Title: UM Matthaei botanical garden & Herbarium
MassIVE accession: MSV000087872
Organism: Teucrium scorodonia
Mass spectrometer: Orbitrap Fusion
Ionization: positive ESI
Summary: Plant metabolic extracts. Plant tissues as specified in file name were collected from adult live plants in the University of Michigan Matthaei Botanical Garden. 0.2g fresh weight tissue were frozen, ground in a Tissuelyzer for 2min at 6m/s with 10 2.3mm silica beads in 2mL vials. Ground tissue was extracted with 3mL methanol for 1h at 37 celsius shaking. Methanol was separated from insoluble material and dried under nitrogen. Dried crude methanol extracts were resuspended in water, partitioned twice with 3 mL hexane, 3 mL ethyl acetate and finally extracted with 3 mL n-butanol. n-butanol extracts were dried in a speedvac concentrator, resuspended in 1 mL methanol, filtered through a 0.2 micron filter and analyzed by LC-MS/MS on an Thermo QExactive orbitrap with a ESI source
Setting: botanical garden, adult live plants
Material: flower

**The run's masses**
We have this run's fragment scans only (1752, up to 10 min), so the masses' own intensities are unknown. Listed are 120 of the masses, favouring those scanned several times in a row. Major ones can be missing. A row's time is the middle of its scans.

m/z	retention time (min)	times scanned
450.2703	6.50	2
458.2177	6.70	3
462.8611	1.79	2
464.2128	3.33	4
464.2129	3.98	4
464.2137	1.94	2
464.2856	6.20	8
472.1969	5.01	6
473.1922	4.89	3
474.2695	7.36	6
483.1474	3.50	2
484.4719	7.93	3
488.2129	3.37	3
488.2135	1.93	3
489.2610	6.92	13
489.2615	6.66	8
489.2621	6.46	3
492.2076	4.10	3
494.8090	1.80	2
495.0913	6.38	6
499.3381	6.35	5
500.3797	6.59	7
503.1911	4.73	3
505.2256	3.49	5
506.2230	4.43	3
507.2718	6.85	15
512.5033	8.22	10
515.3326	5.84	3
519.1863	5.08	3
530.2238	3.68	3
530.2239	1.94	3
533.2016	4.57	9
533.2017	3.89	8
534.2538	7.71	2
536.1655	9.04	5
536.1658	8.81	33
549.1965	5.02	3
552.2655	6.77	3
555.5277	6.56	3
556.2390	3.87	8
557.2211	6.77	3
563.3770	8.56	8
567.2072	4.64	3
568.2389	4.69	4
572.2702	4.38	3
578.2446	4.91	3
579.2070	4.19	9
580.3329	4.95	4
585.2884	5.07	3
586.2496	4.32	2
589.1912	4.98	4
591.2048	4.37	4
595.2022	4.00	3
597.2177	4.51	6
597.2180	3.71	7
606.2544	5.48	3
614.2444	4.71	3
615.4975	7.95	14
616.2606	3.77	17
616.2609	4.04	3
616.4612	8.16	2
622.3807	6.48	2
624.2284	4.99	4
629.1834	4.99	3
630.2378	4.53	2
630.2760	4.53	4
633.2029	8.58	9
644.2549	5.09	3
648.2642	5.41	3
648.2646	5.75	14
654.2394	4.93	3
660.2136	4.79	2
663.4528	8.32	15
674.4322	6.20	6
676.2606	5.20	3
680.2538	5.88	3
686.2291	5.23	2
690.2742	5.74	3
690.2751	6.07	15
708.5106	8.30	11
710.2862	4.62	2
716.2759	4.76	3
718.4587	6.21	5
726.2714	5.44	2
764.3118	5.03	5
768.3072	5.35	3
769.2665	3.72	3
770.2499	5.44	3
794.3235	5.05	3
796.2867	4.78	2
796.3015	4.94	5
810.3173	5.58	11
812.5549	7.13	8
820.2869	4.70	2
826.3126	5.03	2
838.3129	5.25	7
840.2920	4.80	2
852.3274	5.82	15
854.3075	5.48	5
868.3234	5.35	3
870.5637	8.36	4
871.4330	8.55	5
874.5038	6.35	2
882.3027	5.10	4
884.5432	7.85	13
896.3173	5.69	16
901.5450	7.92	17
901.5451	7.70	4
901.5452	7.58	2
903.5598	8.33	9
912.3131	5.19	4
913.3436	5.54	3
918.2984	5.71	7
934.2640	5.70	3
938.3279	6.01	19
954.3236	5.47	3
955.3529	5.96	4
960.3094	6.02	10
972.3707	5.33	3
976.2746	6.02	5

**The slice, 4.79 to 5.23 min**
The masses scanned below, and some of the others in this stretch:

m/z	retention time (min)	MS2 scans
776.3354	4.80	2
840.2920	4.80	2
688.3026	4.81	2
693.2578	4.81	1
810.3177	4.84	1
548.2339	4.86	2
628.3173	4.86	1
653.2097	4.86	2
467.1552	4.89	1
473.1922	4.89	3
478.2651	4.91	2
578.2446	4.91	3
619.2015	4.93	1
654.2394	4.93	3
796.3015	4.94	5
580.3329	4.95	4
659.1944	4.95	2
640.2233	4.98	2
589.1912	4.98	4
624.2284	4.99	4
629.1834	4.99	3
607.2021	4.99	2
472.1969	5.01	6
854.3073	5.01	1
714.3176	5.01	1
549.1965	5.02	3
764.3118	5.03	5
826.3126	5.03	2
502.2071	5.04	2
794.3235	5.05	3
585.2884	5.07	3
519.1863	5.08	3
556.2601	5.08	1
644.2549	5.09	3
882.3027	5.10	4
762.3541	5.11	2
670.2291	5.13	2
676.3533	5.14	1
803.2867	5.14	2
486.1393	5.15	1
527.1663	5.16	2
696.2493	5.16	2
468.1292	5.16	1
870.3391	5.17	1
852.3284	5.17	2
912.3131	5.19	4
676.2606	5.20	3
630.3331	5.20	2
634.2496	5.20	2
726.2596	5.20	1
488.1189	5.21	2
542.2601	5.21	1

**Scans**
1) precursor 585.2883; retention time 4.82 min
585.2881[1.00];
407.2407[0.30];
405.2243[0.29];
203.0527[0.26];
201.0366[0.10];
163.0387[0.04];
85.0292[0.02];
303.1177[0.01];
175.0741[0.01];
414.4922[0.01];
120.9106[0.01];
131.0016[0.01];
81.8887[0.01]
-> Ion C27H46NaO12+, likely [M+Na]+ of C27H46O12; structure open. Likely class: Prenol lipids.
Fragment ions:
- 85.0292 C4H5O2+
- 163.0387 C9H7O3+
- 175.0741 C9H12NaO2+
- 201.0366 C6H10NaO6+
- 203.0527 C6H12NaO6+
- 303.1177 C24H15+
- 405.2243 C21H34NaO6+
- 407.2407 C21H36NaO6+
- 585.2881 C27H46NaO12+ precursor

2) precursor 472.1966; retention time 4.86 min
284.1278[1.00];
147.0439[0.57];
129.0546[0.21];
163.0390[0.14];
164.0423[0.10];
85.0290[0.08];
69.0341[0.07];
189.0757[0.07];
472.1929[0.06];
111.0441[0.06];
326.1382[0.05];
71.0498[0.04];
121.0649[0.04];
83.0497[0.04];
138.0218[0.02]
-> Composition C25H30NO8+; not identified further.
Fragment ions:
- 69.0341 C4H5O+
- 71.0498 C4H7O+
- 85.0290 C4H5O2+
- 111.0441 C6H7O2+
- 129.0546 C6H9O3+
- 147.0439 C9H7O2+
- 163.0390 C9H7O3+
- 189.0757 C8H13O5+
- 284.1278 C17H18NO3+
- 326.1382 C19H20NO4+
- 472.1929 C25H30NO8+ precursor

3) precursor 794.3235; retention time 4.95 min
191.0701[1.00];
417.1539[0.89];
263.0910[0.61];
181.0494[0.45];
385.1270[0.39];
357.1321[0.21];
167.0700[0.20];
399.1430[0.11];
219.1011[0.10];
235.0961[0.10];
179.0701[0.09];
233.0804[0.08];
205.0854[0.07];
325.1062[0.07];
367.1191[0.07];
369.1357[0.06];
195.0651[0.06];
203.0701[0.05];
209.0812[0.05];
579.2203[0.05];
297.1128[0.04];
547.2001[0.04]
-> Ion C38H52NO17+, likely [M+NH4]+ of C38H48O17; structure open. Likely class: Lignan glycosides.
Fragment ions:
- 167.0700 C9H11O3+
- 179.0701 C10H11O3+
- 181.0494 C9H9O4+
- 191.0701 C11H11O3+
- 195.0651 C10H11O4+
- 203.0701 C12H11O3+
- 205.0854 C12H13O3+
- 209.0812 C11H13O4+
- 219.1011 C13H15O3+
- 233.0804 C13H13O4+
- 235.0961 C13H15O4+
- 263.0910 C14H15O5+
- 297.1128 C18H17O4+
- 325.1062 C19H17O5+
- 357.1321 C20H21O6+
- 367.1191 C21H19O6+
- 385.1270 C21H21O7+
- 399.1430 C22H23O7+
- 417.1539 C22H25O8+

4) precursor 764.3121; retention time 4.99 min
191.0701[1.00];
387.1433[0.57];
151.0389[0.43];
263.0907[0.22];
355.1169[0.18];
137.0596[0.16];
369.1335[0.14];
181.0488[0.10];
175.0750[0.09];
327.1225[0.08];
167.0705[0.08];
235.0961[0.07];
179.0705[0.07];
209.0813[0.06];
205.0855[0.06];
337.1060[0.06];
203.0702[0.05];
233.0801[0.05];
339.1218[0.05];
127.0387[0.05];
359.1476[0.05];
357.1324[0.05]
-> Tentatively COc1cc(C2OC(c3cc(OC)c(OC(CO)C(O)c4ccc(OC5OC(CO)C(O)C(O)C5O)c(OC)c4)c(OC)c3)C3COCC23)ccc1O or a related isomer (C37H46O16, [M+NH4]+). Likely class: Lignan glycosides.
Fragment ions:
- 127.0387 C6H7O3+
- 137.0596 C8H9O2+
- 151.0389 C8H7O3+
- 167.0705 C9H11O3+
- 175.0750 C11H11O2+
- 179.0705 C10H11O3+
- 181.0488 C9H9O4+
- 191.0701 C11H11O3+
- 203.0702 C12H11O3+
- 205.0855 C12H13O3+
- 209.0813 C11H13O4+
- 233.0801 C13H13O4+
- 235.0961 C13H15O4+
- 263.0907 C14H15O5+
- 327.1225 C19H19O5+
- 337.1060 C20H17O5+
- 339.1218 C20H19O5+
- 355.1169 C20H19O6+
- 357.1324 C20H21O6+
- 359.1476 C20H23O6+
- 369.1335 C21H21O6+
- 387.1433 C21H23O7+

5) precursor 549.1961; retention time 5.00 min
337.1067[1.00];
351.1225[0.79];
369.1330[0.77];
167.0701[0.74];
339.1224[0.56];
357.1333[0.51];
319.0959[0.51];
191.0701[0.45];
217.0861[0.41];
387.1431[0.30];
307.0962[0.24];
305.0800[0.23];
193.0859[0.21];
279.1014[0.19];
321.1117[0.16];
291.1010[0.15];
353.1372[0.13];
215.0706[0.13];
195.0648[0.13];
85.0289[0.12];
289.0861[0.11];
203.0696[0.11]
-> Tentatively COc1cc(C2Oc3c(OC)cc(C=CC=O)cc3C2COC2OC(CO)C(O)C(O)C2O)cc(OC)c1O or a related isomer (C27H32O12, [M+H]+). Likely class: 2-arylbenzofuran flavonoids.
Fragment ions:
- 85.0289 C4H5O2+
- 167.0701 C9H11O3+
- 191.0701 C11H11O3+
- 193.0859 C11H13O3+
- 195.0648 C10H11O4+
- 203.0696 C12H11O3+
- 215.0706 C13H11O3+
- 217.0861 C13H13O3+
- 279.1014 C18H15O3+
- 289.0861 C19H13O3+
- 291.1010 C19H15O3+
- 307.0962 C19H15O4+
- 321.1117 C20H17O4+
- 337.1067 C20H17O5+
- 339.1224 C20H19O5+
- 351.1225 C21H19O5+
- 353.1372 C21H21O5+
- 357.1333 C20H21O6+
- 369.1330 C21H21O6+
- 387.1431 C21H23O7+
Candidates for C27H32O12 [M+H]+, with the chance of each:
- COc1cc(C2Oc3c(OC)cc(C=CC=O)cc3C2COC2OC(CO)C(O)C(O)C2O)cc(OC)c1O (0.29)
- other (0.71)

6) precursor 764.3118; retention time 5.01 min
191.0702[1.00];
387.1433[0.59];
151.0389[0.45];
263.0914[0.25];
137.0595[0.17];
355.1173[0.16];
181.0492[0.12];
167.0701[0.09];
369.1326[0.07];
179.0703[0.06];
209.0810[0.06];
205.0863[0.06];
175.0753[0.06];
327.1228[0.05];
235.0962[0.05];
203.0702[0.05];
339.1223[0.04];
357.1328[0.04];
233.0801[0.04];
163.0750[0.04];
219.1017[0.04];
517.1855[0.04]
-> Tentatively COc1cc(C2OC(c3cc(OC)c(OC(CO)C(O)c4ccc(OC5OC(CO)C(O)C(O)C5O)c(OC)c4)c(OC)c3)C3COCC23)ccc1O or a related isomer (C37H46O16, [M+NH4]+). Likely class: Lignan glycosides.
Fragment ions:
- 137.0595 C8H9O2+
- 151.0389 C8H7O3+
- 167.0701 C9H11O3+
- 175.0753 C11H11O2+
- 179.0703 C10H11O3+
- 181.0492 C9H9O4+
- 191.0702 C11H11O3+
- 203.0702 C12H11O3+
- 205.0863 C12H13O3+
- 209.0810 C11H13O4+
- 233.0801 C13H13O4+
- 235.0962 C13H15O4+
- 263.0914 C14H15O5+
- 327.1228 C19H19O5+
- 339.1223 C20H19O5+
- 355.1173 C20H19O6+
- 357.1328 C20H21O6+
- 369.1326 C21H21O6+
- 387.1433 C21H23O7+

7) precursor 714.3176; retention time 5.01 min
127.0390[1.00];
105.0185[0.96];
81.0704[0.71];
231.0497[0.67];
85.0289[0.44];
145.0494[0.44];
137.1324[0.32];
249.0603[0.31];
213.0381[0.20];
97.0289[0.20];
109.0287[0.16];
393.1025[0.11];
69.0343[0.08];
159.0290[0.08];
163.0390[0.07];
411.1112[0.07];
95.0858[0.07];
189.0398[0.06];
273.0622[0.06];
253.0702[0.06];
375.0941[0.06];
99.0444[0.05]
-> Ion C30H52NO18+, likely [M+NH4]+ of C30H48O18; structure open. Likely class: Organooxygen compounds.
Fragment ions:
- 69.0343 C4H5O+
- 81.0704 C6H9+
- 85.0289 C4H5O2+
- 95.0858 C7H11+
- 97.0289 C5H5O2+
- 99.0444 C5H7O2+
- 105.0185 C3H5O4+
- 109.0287 C6H5O2+
- 127.0390 C6H7O3+
- 137.1324 C10H17+
- 145.0494 C6H9O4+
- 159.0290 C6H7O5+
- 163.0390 C9H7O3+
- 189.0398 C7H9O6+
- 231.0497 C9H11O7+
- 249.0603 C9H13O8+
- 253.0702 C12H13O6+
- 273.0622 C11H13O8+
- 375.0941 C15H19O11+
- 393.1025 C15H21O12+

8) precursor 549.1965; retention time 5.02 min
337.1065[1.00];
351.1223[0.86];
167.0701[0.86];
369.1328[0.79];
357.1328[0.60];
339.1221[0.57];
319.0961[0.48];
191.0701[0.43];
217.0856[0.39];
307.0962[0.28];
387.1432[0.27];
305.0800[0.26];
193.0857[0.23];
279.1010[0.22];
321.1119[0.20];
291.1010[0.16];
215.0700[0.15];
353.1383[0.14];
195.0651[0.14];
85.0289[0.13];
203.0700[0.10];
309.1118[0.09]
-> Tentatively COc1cc(C2Oc3c(OC)cc(C=CC=O)cc3C2COC2OC(CO)C(O)C(O)C2O)cc(OC)c1O or a related isomer (C27H32O12, [M+H]+). Likely class: 2-arylbenzofuran flavonoids.
Fragment ions:
- 85.0289 C4H5O2+
- 167.0701 C9H11O3+
- 191.0701 C11H11O3+
- 193.0857 C11H13O3+
- 195.0651 C10H11O4+
- 203.0700 C12H11O3+
- 215.0700 C13H11O3+
- 217.0856 C13H13O3+
- 279.1010 C18H15O3+
- 291.1010 C19H15O3+
- 307.0962 C19H15O4+
- 309.1118 C19H17O4+
- 321.1119 C20H17O4+
- 337.1065 C20H17O5+
- 339.1221 C20H19O5+
- 351.1223 C21H19O5+
- 353.1383 C21H21O5+
- 357.1328 C20H21O6+
- 369.1328 C21H21O6+
- 387.1432 C21H23O7+
Candidates for C27H32O12 [M+H]+, with the chance of each:
- COc1cc(C2Oc3c(OC)cc(C=CC=O)cc3C2COC2OC(CO)C(O)C(O)C2O)cc(OC)c1O (0.29)
- other (0.71)

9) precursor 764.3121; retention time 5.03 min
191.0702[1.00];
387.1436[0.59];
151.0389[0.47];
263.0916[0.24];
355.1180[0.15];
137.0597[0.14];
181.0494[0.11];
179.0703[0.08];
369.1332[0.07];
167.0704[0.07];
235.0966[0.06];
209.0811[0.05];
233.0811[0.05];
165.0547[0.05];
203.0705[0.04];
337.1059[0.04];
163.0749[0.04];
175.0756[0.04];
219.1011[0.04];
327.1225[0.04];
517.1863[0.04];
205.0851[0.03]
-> Tentatively COc1cc(C2OC(c3cc(OC)c(OC(CO)C(O)c4ccc(OC5OC(CO)C(O)C(O)C5O)c(OC)c4)c(OC)c3)C3COCC23)ccc1O or a related isomer (C37H46O16, [M+NH4]+). Likely class: Lignan glycosides.
Fragment ions:
- 137.0597 C8H9O2+
- 151.0389 C8H7O3+
- 165.0547 C9H9O3+
- 167.0704 C9H11O3+
- 179.0703 C10H11O3+
- 181.0494 C9H9O4+
- 191.0702 C11H11O3+
- 203.0705 C12H11O3+
- 209.0811 C11H13O4+
- 233.0811 C13H13O4+
- 235.0966 C13H15O4+
- 263.0916 C14H15O5+
- 355.1180 C20H19O6+
- 369.1332 C21H21O6+
- 387.1436 C21H23O7+

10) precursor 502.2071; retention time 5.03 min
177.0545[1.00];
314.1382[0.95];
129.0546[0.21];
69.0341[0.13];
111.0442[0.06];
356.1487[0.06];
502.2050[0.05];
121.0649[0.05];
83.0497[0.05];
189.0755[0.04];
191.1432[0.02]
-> Candidate ion formulas, none certain: C26H32NO9+ 0.89. Assuming C26H32NO9+: fragments: 356.1487 C20H22NO5+, 314.1382 C18H20NO4+, 189.0755 C8H13O5+, 177.0545 C10H9O3+, 129.0546 C6H9O3+, 121.0649 C8H9O+, 111.0442 C6H7O2+, 83.0497 C5H7O+, 69.0341 C4H5O+.

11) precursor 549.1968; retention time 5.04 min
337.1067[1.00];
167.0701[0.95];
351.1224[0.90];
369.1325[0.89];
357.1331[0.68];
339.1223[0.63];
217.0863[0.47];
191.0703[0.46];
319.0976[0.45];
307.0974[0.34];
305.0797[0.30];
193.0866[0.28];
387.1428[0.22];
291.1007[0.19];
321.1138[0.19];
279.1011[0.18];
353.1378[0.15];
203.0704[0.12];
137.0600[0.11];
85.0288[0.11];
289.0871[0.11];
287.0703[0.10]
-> Tentatively COc1cc(C2Oc3c(OC)cc(C=CC=O)cc3C2COC2OC(CO)C(O)C(O)C2O)cc(OC)c1O or a related isomer (C27H32O12, [M+H]+). Likely class: 2-arylbenzofuran flavonoids.
Fragment ions:
- 85.0288 C4H5O2+
- 137.0600 C8H9O2+
- 167.0701 C9H11O3+
- 191.0703 C11H11O3+
- 193.0866 C11H13O3+
- 203.0704 C12H11O3+
- 217.0863 C13H13O3+
- 279.1011 C18H15O3+
- 287.0703 C19H11O3+
- 289.0871 C19H13O3+
- 291.1007 C19H15O3+
- 307.0974 C19H15O4+
- 321.1138 C20H17O4+
- 337.1067 C20H17O5+
- 339.1223 C20H19O5+
- 351.1224 C21H19O5+
- 353.1378 C21H21O5+
- 357.1331 C20H21O6+
- 369.1325 C21H21O6+
- 387.1428 C21H23O7+
Candidates for C27H32O12 [M+H]+, with the chance of each:
- COc1cc(C2Oc3c(OC)cc(C=CC=O)cc3C2COC2OC(CO)C(O)C(O)C2O)cc(OC)c1O (0.29)
- other (0.71)

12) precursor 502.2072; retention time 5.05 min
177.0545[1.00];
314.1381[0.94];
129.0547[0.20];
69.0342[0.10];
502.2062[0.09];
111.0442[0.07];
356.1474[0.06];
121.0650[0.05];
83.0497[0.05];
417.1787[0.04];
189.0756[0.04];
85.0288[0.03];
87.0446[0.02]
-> Candidate ion formulas, none certain: C26H32NO9+ 0.87. Assuming C26H32NO9+: assigned ions: 314.1381 C18H20NO4+, 177.0545 C10H9O3+, 129.0547 C6H9O3+, 121.0650 C8H9O+, 111.0442 C6H7O2+, 83.0497 C5H7O+, 69.0342 C4H5O+.

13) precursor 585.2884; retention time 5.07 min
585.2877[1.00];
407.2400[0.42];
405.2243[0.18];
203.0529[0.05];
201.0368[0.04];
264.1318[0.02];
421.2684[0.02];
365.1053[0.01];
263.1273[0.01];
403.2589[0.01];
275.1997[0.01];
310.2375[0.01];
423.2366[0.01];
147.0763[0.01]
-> Ion C27H46NaO12+, likely [M+Na]+ of C27H46O12; structure open. Likely class: Prenol lipids.
Fragment ions:
- 201.0368 C6H10NaO6+
- 203.0529 C6H12NaO6+
- 405.2243 C21H34NaO6+
- 407.2400 C21H36NaO6+
- 585.2877 C27H46NaO12+ precursor

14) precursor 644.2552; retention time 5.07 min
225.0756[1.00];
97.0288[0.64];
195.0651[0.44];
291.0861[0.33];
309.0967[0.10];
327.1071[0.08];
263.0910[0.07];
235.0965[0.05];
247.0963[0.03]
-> Tentatively COc1cc(C(=O)OCC2(O)COC(OCC3OC(OCCc4ccc(O)cc4)C(O)C(O)C3O)C2O)cc(OC)c1OC or a related isomer (C29H38O15, [M+NH4]+). Likely class: Tannins.
Fragment ions:
- 97.0288 C5H5O2+
- 195.0651 C10H11O4+
- 225.0756 C11H13O5+
- 235.0965 C13H15O4+
- 263.0910 C14H15O5+
- 291.0861 C15H15O6+
- 309.0967 C15H17O7+
- 327.1071 C15H19O8+
Candidates for C29H38O15 [M+NH4]+, with the chance of each:
- COc1cc(C(=O)OCC2(O)COC(OCC3OC(OCCc4ccc(O)cc4)C(O)C(O)C3O)C2O)cc(OC)c1OC (0.24)
- other (0.76)

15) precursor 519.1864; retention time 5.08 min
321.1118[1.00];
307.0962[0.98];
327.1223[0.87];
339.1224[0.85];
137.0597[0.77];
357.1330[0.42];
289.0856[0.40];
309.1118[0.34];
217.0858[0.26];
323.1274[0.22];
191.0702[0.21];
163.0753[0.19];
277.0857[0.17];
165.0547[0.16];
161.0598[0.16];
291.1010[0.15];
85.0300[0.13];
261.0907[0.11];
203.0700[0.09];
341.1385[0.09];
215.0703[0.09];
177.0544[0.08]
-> Composition C26H31O11+; not identified further.
Fragment ions:
- 137.0597 C8H9O2+
- 161.0598 C10H9O2+
- 163.0753 C10H11O2+
- 165.0547 C9H9O3+
- 177.0544 C10H9O3+
- 191.0702 C11H11O3+
- 203.0700 C12H11O3+
- 215.0703 C13H11O3+
- 217.0858 C13H13O3+
- 261.0907 C18H13O2+
- 277.0857 C18H13O3+
- 291.1010 C19H15O3+
- 307.0962 C19H15O4+
- 309.1118 C19H17O4+
- 321.1118 C20H17O4+
- 323.1274 C20H19O4+
- 327.1223 C19H19O5+
- 339.1224 C20H19O5+
- 341.1385 C20H21O5+
- 357.1330 C20H21O6+

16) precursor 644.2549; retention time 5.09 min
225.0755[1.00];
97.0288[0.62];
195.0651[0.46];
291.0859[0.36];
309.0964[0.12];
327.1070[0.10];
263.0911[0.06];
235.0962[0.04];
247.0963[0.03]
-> Tentatively COc1cc(C(=O)OCC2(O)COC(OCC3OC(OCCc4ccc(O)cc4)C(O)C(O)C3O)C2O)cc(OC)c1OC or a related isomer (C29H38O15, [M+NH4]+). Likely class: Tannins.
Fragment ions:
- 97.0288 C5H5O2+
- 195.0651 C10H11O4+
- 225.0755 C11H13O5+
- 235.0962 C13H15O4+
- 263.0911 C14H15O5+
- 291.0859 C15H15O6+
- 309.0964 C15H17O7+
- 327.1070 C15H19O8+
Candidates for C29H38O15 [M+NH4]+, with the chance of each:
- COc1cc(C(=O)OCC2(O)COC(OCC3OC(OCCc4ccc(O)cc4)C(O)C(O)C3O)C2O)cc(OC)c1OC (0.24)
- other (0.76)

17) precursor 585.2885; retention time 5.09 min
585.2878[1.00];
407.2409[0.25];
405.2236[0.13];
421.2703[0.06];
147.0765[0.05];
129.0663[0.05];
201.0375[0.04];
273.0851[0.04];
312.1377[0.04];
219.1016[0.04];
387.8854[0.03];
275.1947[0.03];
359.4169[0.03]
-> Ion C27H46NaO12+, likely [M+Na]+ of C27H46O12; structure open. Likely class: Prenol lipids. This scan alone may not settle the call.
Fragment ions:
- 201.0375 C6H10NaO6+
- 219.1016 C13H15O3+
- 405.2236 C21H34NaO6+
- 407.2409 C21H36NaO6+
- 585.2878 C27H46NaO12+ precursor

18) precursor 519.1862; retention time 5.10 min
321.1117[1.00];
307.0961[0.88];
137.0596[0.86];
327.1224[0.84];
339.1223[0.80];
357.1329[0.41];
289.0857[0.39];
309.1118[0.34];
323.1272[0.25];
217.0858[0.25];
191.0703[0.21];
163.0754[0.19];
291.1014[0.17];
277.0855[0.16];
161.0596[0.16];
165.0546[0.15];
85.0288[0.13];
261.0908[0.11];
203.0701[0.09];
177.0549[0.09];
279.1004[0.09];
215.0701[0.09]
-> Composition C26H31O11+; not identified further.
Fragment ions:
- 85.0288 C4H5O2+
- 137.0596 C8H9O2+
- 161.0596 C10H9O2+
- 163.0754 C10H11O2+
- 165.0546 C9H9O3+
- 177.0549 C10H9O3+
- 191.0703 C11H11O3+
- 203.0701 C12H11O3+
- 215.0701 C13H11O3+
- 217.0858 C13H13O3+
- 261.0908 C18H13O2+
- 277.0855 C18H13O3+
- 279.1004 C18H15O3+
- 291.1014 C19H15O3+
- 307.0961 C19H15O4+
- 309.1118 C19H17O4+
- 321.1117 C20H17O4+
- 323.1272 C20H19O4+
- 327.1224 C19H19O5+
- 339.1223 C20H19O5+
- 357.1329 C20H21O6+

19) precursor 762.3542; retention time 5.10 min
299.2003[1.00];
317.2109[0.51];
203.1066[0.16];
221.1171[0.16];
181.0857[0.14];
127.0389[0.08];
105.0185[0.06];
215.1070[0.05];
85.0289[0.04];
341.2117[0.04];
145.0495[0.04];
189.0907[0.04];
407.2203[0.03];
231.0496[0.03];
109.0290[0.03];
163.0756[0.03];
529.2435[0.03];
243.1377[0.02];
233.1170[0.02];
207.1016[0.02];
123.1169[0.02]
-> Ion C35H56NO17+, likely [M+NH4]+ of C35H52O17; structure open. Likely class: Prenol lipids.
Fragment ions:
- 85.0289 C4H5O2+
- 105.0185 C3H5O4+
- 127.0389 C6H7O3+
- 181.0857 C10H13O3+
- 203.1066 C13H15O2+
- 215.1070 C14H15O2+
- 221.1171 C13H17O3+
- 299.2003 C20H27O2+
- 317.2109 C20H29O3+
- 341.2117 C22H29O3+

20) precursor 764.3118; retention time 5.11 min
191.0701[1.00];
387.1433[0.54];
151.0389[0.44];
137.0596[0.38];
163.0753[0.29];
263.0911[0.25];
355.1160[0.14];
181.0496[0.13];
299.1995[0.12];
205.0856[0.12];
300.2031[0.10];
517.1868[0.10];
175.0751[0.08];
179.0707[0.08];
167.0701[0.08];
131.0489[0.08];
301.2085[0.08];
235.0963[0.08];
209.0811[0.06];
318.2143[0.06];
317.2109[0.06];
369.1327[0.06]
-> Tentatively COc1cc(C2OC(c3cc(OC)c(OC(CO)C(O)c4ccc(OC5OC(CO)C(O)C(O)C5O)c(OC)c4)c(OC)c3)C3COCC23)ccc1O or a related isomer (C37H46O16, [M+NH4]+). Likely class: Lignan glycosides.
Fragment ions:
- 131.0489 C9H7O+
- 137.0596 C8H9O2+
- 151.0389 C8H7O3+
- 163.0753 C10H11O2+
- 167.0701 C9H11O3+
- 175.0751 C11H11O2+
- 179.0707 C10H11O3+
- 181.0496 C9H9O4+
- 191.0701 C11H11O3+
- 205.0856 C12H13O3+
- 209.0811 C11H13O4+
- 235.0963 C13H15O4+
- 263.0911 C14H15O5+
- 299.1995 C20H27O2+
- 317.2109 C20H29O3+
- 369.1327 C21H21O6+
- 387.1433 C21H23O7+

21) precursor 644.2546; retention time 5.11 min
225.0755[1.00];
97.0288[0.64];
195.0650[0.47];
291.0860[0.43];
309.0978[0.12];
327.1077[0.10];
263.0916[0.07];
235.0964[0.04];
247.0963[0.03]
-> Tentatively COc1cc(C(=O)OCC2(O)COC(OCC3OC(OCCc4ccc(O)cc4)C(O)C(O)C3O)C2O)cc(OC)c1OC or a related isomer (C29H38O15, [M+NH4]+). Likely class: Tannins.
Fragment ions:
- 97.0288 C5H5O2+
- 195.0650 C10H11O4+
- 225.0755 C11H13O5+
- 263.0916 C14H15O5+
- 291.0860 C15H15O6+
- 309.0978 C15H17O7+
- 327.1077 C15H19O8+
Candidates for C29H38O15 [M+NH4]+, with the chance of each:
- COc1cc(C(=O)OCC2(O)COC(OCC3OC(OCCc4ccc(O)cc4)C(O)C(O)C3O)C2O)cc(OC)c1OC (0.24)
- other (0.76)

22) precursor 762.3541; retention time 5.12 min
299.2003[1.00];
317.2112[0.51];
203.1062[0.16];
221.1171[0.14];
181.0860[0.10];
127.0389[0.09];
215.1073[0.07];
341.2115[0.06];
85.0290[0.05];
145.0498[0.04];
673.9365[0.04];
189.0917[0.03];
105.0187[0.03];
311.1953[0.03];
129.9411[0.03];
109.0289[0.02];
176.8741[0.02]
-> Ion C35H56NO17+, likely [M+NH4]+ of C35H52O17; structure open. Likely class: Prenol lipids.
Fragment ions:
- 85.0290 C4H5O2+
- 127.0389 C6H7O3+
- 145.0498 C6H9O4+
- 181.0860 C10H13O3+
- 203.1062 C13H15O2+
- 215.1073 C14H15O2+
- 221.1171 C13H17O3+
- 299.2003 C20H27O2+
- 317.2112 C20H29O3+
- 341.2115 C22H29O3+

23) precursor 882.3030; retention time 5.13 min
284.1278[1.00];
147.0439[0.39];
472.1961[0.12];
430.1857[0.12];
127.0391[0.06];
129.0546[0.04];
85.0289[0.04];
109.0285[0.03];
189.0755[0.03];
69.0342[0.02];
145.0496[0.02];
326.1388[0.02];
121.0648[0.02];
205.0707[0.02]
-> Ion C40H52NO21+, likely [M+H]+ of C40H51NO21; structure open. Likely class: Organooxygen compounds.
Fragment ions:
- 127.0391 C6H7O3+
- 129.0546 C6H9O3+
- 147.0439 C9H7O2+
- 284.1278 C17H18NO3+
- 430.1857 C23H28NO7+
- 472.1961 C25H30NO8+

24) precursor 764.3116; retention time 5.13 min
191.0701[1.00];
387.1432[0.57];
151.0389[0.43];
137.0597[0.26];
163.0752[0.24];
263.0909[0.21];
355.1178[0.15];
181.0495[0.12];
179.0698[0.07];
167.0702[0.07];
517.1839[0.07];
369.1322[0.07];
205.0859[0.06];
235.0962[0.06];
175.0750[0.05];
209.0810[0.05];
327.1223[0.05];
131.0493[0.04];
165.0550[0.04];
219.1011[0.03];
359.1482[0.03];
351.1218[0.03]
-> Tentatively COc1cc(C2OC(c3cc(OC)c(OC(CO)C(O)c4ccc(OC5OC(CO)C(O)C(O)C5O)c(OC)c4)c(OC)c3)C3COCC23)ccc1O or a related isomer (C37H46O16, [M+NH4]+). Likely class: Lignan glycosides.
Fragment ions:
- 131.0493 C9H7O+
- 137.0597 C8H9O2+
- 151.0389 C8H7O3+
- 163.0752 C10H11O2+
- 167.0702 C9H11O3+
- 175.0750 C11H11O2+
- 179.0698 C10H11O3+
- 181.0495 C9H9O4+
- 191.0701 C11H11O3+
- 205.0859 C12H13O3+
- 209.0810 C11H13O4+
- 235.0962 C13H15O4+
- 263.0909 C14H15O5+
- 327.1223 C19H19O5+
- 355.1178 C20H19O6+
- 369.1322 C21H21O6+
- 387.1432 C21H23O7+

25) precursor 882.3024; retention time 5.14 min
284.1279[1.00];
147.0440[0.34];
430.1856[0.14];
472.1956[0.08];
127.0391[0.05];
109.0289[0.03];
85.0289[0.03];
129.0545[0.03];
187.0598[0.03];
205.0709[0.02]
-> Ion C40H52NO21+, likely [M+H]+ of C40H51NO21; structure open. Likely class: Organooxygen compounds.
Fragment ions:
- 127.0391 C6H7O3+
- 147.0440 C9H7O2+
- 284.1279 C17H18NO3+
- 430.1856 C23H28NO7+
- 472.1956 C25H30NO8+

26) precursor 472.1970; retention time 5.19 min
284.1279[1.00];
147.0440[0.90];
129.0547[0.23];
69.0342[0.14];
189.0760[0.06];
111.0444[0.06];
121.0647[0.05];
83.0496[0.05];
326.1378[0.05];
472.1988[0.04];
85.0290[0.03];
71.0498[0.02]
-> Composition C25H30NO8+; not identified further.
Fragment ions:
- 69.0342 C4H5O+
- 83.0496 C5H7O+
- 111.0444 C6H7O2+
- 121.0647 C8H9O+
- 129.0547 C6H9O3+
- 147.0440 C9H7O2+
- 189.0760 C8H13O5+
- 284.1279 C17H18NO3+
- 326.1378 C19H20NO4+
- 472.1988 C25H30NO8+ precursor

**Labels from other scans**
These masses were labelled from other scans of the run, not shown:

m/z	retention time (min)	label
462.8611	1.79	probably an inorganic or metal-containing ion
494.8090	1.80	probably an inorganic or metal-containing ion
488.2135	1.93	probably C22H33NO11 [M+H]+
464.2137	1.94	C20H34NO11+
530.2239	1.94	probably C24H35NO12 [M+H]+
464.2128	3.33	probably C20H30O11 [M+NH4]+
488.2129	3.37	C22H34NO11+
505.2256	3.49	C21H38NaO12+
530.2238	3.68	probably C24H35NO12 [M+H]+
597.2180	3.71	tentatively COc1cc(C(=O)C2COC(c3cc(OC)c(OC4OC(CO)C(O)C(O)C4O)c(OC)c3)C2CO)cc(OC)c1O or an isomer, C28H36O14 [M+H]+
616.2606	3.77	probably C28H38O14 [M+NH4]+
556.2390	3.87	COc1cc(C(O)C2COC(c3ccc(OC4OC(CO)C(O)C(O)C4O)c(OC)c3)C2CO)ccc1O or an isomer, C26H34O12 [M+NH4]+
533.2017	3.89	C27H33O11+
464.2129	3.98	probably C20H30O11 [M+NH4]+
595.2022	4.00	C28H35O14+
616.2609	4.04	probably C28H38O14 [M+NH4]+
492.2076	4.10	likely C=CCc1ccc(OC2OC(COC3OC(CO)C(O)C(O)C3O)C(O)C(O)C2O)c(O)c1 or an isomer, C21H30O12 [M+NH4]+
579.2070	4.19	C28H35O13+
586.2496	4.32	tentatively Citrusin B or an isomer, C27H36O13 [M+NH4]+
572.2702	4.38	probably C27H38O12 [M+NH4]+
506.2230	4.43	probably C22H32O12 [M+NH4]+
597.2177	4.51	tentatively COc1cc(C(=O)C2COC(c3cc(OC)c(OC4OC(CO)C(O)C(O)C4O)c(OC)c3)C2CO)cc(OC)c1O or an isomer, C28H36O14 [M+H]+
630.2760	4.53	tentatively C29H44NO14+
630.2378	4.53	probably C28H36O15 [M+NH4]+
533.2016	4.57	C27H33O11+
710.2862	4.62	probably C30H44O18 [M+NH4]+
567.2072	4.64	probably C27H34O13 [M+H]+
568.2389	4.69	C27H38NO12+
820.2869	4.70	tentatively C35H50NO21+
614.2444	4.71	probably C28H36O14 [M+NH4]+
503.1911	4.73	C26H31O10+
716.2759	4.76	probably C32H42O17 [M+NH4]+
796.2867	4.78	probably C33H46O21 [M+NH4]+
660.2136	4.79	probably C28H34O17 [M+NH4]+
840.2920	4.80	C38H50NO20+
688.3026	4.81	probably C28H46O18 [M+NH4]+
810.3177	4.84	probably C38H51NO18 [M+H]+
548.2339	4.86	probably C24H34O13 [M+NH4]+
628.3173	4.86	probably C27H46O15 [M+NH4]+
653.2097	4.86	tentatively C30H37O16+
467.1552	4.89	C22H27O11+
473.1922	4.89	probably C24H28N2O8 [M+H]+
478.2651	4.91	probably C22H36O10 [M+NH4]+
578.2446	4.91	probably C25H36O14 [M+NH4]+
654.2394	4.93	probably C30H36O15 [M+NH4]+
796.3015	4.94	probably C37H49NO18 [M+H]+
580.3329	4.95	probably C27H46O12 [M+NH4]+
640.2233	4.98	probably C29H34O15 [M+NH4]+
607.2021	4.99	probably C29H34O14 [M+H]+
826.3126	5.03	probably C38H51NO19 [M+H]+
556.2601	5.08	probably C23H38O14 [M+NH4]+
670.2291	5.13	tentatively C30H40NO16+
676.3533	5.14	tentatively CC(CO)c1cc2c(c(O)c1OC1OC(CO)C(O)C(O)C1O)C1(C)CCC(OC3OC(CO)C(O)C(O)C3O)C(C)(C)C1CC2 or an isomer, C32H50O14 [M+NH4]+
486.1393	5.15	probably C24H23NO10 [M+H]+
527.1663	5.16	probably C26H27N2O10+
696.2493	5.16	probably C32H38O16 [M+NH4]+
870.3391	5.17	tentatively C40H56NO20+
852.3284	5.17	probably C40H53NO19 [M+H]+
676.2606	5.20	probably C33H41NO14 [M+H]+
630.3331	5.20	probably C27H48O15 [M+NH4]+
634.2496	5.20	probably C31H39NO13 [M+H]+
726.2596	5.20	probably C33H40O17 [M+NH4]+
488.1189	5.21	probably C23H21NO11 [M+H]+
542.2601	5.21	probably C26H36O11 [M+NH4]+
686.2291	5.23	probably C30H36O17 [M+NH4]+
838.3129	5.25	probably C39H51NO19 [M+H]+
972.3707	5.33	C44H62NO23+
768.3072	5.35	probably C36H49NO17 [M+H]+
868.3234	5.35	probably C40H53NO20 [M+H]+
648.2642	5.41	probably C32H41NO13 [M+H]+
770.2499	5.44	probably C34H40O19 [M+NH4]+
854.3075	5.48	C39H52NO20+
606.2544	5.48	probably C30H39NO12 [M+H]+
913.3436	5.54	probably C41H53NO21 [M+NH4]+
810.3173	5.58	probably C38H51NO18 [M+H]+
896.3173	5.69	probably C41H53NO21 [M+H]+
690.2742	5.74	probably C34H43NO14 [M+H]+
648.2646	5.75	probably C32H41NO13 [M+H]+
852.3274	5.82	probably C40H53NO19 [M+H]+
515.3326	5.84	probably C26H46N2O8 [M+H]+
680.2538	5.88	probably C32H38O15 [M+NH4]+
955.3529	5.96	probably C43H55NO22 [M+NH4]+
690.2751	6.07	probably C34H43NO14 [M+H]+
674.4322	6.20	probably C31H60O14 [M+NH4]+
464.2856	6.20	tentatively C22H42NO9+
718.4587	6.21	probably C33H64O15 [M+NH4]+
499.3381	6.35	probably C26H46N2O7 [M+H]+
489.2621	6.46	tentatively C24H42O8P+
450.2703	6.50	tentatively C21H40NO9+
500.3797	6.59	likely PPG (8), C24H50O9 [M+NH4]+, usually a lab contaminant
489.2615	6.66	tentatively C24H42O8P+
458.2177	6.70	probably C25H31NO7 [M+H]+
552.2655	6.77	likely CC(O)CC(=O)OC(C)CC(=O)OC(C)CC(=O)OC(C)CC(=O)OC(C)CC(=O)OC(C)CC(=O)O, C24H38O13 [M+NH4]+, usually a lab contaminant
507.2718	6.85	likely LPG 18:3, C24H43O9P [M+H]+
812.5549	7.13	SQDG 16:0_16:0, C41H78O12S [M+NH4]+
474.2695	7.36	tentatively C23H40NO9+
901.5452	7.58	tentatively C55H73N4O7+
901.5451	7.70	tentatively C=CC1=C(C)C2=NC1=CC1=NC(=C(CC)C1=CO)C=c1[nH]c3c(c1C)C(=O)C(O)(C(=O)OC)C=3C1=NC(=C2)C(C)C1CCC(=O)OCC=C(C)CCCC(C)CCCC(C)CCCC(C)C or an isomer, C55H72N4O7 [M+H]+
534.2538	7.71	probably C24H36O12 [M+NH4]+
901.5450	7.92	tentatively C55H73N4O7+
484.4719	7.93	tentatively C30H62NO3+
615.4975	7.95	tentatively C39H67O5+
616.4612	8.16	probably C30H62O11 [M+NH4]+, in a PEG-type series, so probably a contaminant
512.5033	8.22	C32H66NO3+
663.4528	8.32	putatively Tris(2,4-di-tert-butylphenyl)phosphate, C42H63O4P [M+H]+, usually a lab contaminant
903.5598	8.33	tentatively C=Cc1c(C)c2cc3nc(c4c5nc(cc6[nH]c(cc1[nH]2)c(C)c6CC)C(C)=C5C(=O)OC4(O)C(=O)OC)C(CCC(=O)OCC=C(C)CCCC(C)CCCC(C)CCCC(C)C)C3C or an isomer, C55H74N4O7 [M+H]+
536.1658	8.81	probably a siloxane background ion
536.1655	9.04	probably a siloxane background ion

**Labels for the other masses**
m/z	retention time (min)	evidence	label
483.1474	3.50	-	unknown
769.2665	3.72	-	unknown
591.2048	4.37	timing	probably [M+Na]+ of the molecule that gives 586.2496 (tentatively Citrusin B or an isomer)
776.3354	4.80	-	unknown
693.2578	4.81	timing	probably [M+Na]+ of the molecule that gives 688.3026 (C28H46O18)
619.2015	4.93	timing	probably [M+H-H2O]+ of the molecule that gives 654.2394 (C30H36O15)
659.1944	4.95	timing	probably [M+Na]+ of the molecule that gives 654.2394 (C30H36O15)
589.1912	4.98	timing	probably [M+H-H2O]+ of the molecule that gives 607.2021 (C29H34O14)
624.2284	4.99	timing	probably [M+NH4]+ of the molecule that gives 607.2021 (C29H34O14)
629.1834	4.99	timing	probably [M+Na]+ of the molecule that gives 607.2021 (C29H34O14)
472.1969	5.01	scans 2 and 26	C25H30NO8+
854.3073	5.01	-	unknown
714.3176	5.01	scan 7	probably C30H48O18 [M+NH4]+
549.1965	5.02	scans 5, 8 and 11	tentatively COc1cc(C2Oc3c(OC)cc(C=CC=O)cc3C2COC2OC(CO)C(O)C(O)C2O)cc(OC)c1O or an isomer, C27H32O12 [M+H]+
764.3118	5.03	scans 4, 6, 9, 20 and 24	tentatively COc1cc(C2OC(c3cc(OC)c(OC(CO)C(O)c4ccc(OC5OC(CO)C(O)C(O)C5O)c(OC)c4)c(OC)c3)C3COCC23)ccc1O or an isomer, C37H46O16 [M+NH4]+
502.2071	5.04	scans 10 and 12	unknown
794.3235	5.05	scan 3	probably C38H48O17 [M+NH4]+
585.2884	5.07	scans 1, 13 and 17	probably C27H46O12 [M+Na]+
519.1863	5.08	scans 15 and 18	C26H31O11+
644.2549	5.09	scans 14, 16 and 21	tentatively COc1cc(C(=O)OCC2(O)COC(OCC3OC(OCCc4ccc(O)cc4)C(O)C(O)C3O)C2O)cc(OC)c1OC or an isomer, C29H38O15 [M+NH4]+
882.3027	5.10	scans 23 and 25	probably C40H51NO21 [M+H]+
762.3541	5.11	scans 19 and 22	probably C35H52O17 [M+NH4]+
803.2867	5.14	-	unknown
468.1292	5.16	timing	probably [M+H-H2O]+ of the molecule that gives 486.1393 (C24H23NO10)
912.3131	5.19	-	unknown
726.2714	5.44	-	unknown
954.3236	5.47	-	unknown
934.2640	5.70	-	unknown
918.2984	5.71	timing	probably [M+Na]+ of the molecule that gives 896.3173 (C41H53NO21)
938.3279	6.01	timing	probably [M+H]+ of the molecule that gives 955.3529 (C43H55NO22)
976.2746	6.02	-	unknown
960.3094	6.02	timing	probably [M+Na]+ of the molecule that gives 955.3529 (C43H55NO22)
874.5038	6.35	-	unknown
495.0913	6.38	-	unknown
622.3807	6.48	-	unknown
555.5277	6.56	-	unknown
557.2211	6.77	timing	probably [M+Na]+ of the molecule that gives 552.2655 (C24H38O13), usually a lab contaminant
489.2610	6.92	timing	probably [M+H-H2O]+ of the molecule that gives 507.2718 (likely LPG 18:3)
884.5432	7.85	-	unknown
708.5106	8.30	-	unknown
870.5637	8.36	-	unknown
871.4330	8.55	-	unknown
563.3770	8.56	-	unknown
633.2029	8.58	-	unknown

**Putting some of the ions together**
- At 4.32 min, 2 masses probably come from one molecule, tentatively Citrusin B or an isomer (C27H36O13): 586.2496 [M+NH4]+ and 591.2048 [M+Na]+.
- At 4.81 min, 2 masses probably come from one molecule, C28H46O18: 688.3026 [M+NH4]+ and 693.2578 [M+Na]+.
- At 4.93 min, 3 masses probably come from one molecule, C30H36O15: 654.2394 [M+NH4]+, 659.1944 [M+Na]+ and 619.2015 [M+H-H2O]+.
- At 4.99 min, 4 masses probably come from one molecule, C29H34O14: 607.2021 [M+H]+, 629.1834 [M+Na]+, 624.2284 [M+NH4]+ and 589.1912 [M+H-H2O]+.
- At 5.15 min, 2 masses probably come from one molecule, C24H23NO10: 486.1393 [M+H]+ and 468.1292 [M+H-H2O]+.
- At 5.69 min, 2 masses probably come from one molecule, C41H53NO21: 896.3173 [M+H]+ and 918.2984 [M+Na]+.
- At 5.96 min, 3 masses probably come from one molecule, C43H55NO22: 955.3529 [M+NH4]+, 938.3279 [M+H]+ and 960.3094 [M+Na]+.
- At 6.77 min, 2 masses probably come from one molecule, likely CC(O)CC(=O)OC(C)CC(=O)OC(C)CC(=O)OC(C)CC(=O)OC(C)CC(=O)OC(C)CC(=O)O (C24H38O13), usually a lab contaminant: 552.2655 [M+NH4]+ and 557.2211 [M+Na]+.
- At 6.85 min, 2 masses probably come from one molecule, likely LPG 18:3 (C24H43O9P): 507.2718 [M+H]+ and 489.2610 [M+H-H2O]+.